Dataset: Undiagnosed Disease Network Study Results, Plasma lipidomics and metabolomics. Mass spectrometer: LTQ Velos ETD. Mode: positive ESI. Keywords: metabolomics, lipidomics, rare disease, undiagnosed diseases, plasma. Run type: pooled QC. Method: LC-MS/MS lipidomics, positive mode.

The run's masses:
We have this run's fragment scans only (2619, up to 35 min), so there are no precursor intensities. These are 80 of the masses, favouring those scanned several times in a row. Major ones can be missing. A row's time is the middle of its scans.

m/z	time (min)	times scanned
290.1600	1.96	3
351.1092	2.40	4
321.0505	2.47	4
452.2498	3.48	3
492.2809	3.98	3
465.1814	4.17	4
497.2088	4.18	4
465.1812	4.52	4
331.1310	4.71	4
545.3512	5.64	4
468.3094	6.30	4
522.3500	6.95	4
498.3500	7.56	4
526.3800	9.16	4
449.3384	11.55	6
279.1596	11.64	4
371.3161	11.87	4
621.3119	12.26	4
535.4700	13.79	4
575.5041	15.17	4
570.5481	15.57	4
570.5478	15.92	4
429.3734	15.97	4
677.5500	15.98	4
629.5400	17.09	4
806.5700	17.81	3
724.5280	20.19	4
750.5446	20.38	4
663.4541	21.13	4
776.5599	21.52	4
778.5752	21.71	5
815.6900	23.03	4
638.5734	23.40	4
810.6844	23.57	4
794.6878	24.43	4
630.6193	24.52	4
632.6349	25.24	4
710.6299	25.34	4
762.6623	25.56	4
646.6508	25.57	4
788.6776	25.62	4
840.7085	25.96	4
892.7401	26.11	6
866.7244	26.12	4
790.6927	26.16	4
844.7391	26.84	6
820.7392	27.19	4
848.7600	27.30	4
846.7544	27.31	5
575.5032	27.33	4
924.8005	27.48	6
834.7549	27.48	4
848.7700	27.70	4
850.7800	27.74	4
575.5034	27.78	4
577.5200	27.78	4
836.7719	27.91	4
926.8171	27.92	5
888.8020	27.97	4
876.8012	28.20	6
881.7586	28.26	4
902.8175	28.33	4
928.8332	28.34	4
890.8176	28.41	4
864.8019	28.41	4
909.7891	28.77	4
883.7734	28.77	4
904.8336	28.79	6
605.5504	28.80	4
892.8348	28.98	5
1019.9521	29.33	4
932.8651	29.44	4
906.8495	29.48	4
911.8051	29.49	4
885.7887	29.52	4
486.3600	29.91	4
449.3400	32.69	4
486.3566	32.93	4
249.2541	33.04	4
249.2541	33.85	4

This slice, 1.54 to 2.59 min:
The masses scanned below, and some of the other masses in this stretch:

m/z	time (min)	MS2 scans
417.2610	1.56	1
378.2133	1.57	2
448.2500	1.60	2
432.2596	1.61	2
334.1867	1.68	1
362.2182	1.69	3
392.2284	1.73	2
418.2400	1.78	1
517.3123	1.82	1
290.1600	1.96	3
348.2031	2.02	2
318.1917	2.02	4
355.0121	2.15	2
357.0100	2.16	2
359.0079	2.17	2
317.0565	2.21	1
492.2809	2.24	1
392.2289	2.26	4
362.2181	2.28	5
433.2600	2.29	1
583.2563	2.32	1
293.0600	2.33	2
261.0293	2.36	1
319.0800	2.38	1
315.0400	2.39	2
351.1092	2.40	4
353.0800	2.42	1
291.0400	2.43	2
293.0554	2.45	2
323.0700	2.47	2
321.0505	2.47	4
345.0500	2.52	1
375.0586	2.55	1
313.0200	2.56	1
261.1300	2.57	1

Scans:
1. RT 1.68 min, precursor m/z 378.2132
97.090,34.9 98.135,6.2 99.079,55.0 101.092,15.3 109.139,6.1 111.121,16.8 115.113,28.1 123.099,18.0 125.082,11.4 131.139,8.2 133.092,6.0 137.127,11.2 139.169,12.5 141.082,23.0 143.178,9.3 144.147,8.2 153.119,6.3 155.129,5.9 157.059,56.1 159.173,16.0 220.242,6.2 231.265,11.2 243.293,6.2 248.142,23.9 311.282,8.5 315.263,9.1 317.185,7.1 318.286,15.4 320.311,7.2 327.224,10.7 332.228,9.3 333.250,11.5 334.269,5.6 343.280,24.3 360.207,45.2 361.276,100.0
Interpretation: Tentative composition C17H32NO8+. A better scan would help confirm this. Some main peaks are unassigned, so the spectrum may be mixed.

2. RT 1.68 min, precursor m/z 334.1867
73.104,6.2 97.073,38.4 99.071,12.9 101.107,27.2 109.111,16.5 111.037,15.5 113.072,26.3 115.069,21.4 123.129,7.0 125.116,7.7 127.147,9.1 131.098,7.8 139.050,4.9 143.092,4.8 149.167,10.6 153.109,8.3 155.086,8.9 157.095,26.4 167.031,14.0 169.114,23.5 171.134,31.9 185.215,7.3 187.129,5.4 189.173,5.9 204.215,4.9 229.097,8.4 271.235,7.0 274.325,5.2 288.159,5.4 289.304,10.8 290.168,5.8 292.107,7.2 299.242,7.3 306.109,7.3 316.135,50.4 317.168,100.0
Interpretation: Fragments with one fitting formula: 113.072 C5H9N2O+, 101.107 C5H13N2+. Formula: undetermined. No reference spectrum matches.

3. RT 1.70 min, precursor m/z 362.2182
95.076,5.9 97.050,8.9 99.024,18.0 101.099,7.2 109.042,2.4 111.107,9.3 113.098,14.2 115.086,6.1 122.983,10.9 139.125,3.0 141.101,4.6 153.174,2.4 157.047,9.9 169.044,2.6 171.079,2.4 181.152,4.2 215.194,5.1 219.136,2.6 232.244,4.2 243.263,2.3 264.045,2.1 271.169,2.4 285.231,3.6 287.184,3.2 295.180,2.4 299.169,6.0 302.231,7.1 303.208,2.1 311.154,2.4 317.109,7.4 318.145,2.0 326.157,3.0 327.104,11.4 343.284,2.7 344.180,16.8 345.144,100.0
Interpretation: Composition C17H32NO7+; not identified further. A better scan would help confirm this. Some main peaks are unassigned, so the spectrum may be mixed.

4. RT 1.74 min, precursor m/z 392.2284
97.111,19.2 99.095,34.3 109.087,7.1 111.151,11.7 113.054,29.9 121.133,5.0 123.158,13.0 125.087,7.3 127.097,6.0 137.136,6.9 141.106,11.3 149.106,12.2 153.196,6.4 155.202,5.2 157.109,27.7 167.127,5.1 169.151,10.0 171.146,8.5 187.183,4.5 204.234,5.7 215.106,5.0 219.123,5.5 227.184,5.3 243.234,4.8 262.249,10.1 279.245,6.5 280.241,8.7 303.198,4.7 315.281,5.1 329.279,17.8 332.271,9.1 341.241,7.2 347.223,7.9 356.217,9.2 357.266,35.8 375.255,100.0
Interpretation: Tentative composition C19H30N5O4+. A better scan would help confirm this. Some main peaks are unassigned, so the spectrum may be mixed.

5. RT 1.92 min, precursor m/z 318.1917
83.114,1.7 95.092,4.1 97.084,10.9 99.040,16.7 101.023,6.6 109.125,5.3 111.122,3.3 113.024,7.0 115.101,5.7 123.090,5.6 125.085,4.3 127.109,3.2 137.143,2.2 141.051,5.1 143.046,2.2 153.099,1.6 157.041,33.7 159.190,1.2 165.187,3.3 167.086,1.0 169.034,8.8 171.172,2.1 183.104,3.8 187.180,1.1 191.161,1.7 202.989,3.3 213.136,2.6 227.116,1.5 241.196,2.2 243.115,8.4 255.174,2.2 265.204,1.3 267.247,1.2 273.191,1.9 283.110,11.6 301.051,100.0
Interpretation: Composition C15H28NO6+; not identified further. A better scan would help confirm this. Some main peaks are unassigned, so the spectrum may be mixed.

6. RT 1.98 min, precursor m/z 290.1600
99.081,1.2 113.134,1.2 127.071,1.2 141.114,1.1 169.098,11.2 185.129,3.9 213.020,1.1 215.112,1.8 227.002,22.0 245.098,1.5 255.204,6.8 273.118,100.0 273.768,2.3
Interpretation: Composition C13H24NO6+; not identified further. A better scan would help confirm this. Some main peaks are unassigned, so the spectrum may be mixed.

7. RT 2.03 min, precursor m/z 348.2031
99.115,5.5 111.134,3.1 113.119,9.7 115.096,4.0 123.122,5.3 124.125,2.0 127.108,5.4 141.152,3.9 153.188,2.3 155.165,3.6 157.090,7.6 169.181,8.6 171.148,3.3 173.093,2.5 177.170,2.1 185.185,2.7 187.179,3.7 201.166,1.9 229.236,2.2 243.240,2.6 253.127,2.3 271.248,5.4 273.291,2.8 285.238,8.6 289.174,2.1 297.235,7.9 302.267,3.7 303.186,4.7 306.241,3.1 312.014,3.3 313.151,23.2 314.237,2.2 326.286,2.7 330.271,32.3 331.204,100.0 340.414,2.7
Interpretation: Tentative composition C16H30NO7+. A better scan would help confirm this. Some main peaks are unassigned, so the spectrum may be mixed.

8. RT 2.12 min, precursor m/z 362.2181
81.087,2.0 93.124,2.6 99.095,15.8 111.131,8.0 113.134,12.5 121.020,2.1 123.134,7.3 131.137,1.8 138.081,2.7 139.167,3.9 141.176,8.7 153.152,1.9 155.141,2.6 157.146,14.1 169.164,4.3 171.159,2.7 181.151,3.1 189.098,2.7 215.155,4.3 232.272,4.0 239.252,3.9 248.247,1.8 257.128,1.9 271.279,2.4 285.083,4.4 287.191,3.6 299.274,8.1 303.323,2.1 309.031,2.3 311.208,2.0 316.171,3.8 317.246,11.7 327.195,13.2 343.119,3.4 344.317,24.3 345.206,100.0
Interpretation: Tentative composition C17H32NO7+. A better scan would help confirm this. Some main peaks are unassigned, so the spectrum may be mixed.

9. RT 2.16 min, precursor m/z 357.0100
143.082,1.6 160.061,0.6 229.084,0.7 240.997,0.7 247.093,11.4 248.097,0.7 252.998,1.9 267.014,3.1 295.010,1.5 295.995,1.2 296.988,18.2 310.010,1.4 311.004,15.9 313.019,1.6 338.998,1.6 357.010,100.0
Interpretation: Mass differences fit CH2O2 to 311.004, C2H4O2 to 296.988. Formula: undetermined. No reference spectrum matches.

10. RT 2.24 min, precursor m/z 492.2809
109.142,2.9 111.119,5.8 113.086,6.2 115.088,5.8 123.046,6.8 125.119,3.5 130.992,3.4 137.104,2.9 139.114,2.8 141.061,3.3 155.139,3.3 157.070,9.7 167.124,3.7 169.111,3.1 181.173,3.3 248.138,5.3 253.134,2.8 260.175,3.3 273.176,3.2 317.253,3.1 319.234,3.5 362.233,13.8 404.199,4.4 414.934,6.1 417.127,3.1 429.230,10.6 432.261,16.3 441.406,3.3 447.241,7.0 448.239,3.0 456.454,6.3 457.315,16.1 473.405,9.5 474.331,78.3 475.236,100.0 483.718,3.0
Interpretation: Composition C23H42NO10+; not identified further. A better scan would help confirm this. Some main peaks are unassigned, so the spectrum may be mixed.

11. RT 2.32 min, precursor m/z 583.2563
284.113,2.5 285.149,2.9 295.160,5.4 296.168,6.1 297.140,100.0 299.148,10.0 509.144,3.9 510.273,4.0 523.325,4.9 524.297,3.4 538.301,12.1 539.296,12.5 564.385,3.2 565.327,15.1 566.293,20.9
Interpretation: Composition C33H35N4O6+; not identified further. A better scan would help confirm this.
Peak assignments:
- 297.140 C21H17N2+
- 299.148 C13H21N3O5+•

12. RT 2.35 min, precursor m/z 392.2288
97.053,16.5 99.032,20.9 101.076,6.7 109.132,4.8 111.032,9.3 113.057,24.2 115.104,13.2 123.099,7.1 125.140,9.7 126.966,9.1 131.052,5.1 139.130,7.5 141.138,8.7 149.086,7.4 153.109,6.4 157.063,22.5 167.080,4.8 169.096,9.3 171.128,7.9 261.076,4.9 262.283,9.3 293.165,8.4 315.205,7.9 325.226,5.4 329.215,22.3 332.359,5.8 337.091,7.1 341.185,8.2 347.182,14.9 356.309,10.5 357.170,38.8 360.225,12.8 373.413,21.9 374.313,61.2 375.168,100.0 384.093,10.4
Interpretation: Tentative composition C18H34NO8+. A better scan would help confirm this. Some main peaks are unassigned, so the spectrum may be mixed.

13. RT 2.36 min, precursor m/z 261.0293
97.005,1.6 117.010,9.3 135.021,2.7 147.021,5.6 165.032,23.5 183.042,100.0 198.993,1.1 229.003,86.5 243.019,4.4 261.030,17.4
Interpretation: Reads as metal adduct ion.

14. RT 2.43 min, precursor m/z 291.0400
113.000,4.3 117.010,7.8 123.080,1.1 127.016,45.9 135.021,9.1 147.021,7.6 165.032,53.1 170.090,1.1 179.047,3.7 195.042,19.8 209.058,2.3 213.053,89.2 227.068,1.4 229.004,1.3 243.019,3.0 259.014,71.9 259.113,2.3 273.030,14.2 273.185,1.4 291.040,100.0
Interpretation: Reads as metal adduct ion.

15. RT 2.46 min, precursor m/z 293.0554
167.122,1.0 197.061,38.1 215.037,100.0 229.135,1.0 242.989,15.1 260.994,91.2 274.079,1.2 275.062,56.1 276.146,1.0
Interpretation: Reads as inorganic or metal-containing ion. A better scan would help confirm this.

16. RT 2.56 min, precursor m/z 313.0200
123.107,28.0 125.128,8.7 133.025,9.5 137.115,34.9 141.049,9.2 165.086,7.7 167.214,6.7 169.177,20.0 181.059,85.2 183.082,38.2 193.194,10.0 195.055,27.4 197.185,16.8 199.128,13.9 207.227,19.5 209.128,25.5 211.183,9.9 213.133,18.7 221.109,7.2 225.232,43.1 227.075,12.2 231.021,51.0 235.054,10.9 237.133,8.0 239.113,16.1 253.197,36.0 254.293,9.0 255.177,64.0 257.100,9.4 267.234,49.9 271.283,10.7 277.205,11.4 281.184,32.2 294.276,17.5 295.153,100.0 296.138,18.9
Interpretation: Formula: undetermined. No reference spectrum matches.

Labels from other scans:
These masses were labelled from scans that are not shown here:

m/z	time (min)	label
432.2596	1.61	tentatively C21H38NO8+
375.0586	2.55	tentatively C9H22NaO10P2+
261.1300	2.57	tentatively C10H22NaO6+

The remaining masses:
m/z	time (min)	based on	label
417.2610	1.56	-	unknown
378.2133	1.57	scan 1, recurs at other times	tentatively C17H32NO8+ (the spectrum may be mixed) (perhaps background, or a peak's tail)
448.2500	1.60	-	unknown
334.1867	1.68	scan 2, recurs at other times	unknown (perhaps background, or a peak's tail)
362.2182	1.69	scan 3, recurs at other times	probably C17H32NO7+ (the spectrum may be mixed) (perhaps background, or a peak's tail)
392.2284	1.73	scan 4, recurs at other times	tentatively C19H30N5O4+ (the spectrum may be mixed) (perhaps background, or a peak's tail)
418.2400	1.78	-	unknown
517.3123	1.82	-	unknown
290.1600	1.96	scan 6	probably C13H24NO6+ (the spectrum may be mixed)
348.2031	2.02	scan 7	tentatively C16H30NO7+ (the spectrum may be mixed)
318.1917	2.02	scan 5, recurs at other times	probably C15H28NO6+ (the spectrum may be mixed) (perhaps background, or a peak's tail)
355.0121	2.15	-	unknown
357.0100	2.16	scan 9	unknown
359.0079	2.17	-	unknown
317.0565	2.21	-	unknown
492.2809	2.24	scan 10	probably C23H42NO10+ (the spectrum may be mixed)
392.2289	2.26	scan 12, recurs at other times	tentatively C18H34NO8+ (the spectrum may be mixed) (perhaps background, or a peak's tail)
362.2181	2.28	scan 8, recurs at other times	tentatively C17H32NO7+ (the spectrum may be mixed) (perhaps background, or a peak's tail)
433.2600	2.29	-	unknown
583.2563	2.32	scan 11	probably C33H35N4O6+
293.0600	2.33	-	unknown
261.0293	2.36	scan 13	probably a metal adduct ion
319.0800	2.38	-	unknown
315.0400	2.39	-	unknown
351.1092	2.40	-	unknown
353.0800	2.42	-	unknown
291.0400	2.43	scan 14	probably a metal adduct ion
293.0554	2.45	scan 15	probably an inorganic or metal-containing ion
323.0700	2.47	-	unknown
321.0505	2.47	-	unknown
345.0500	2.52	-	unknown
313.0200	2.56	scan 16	unknown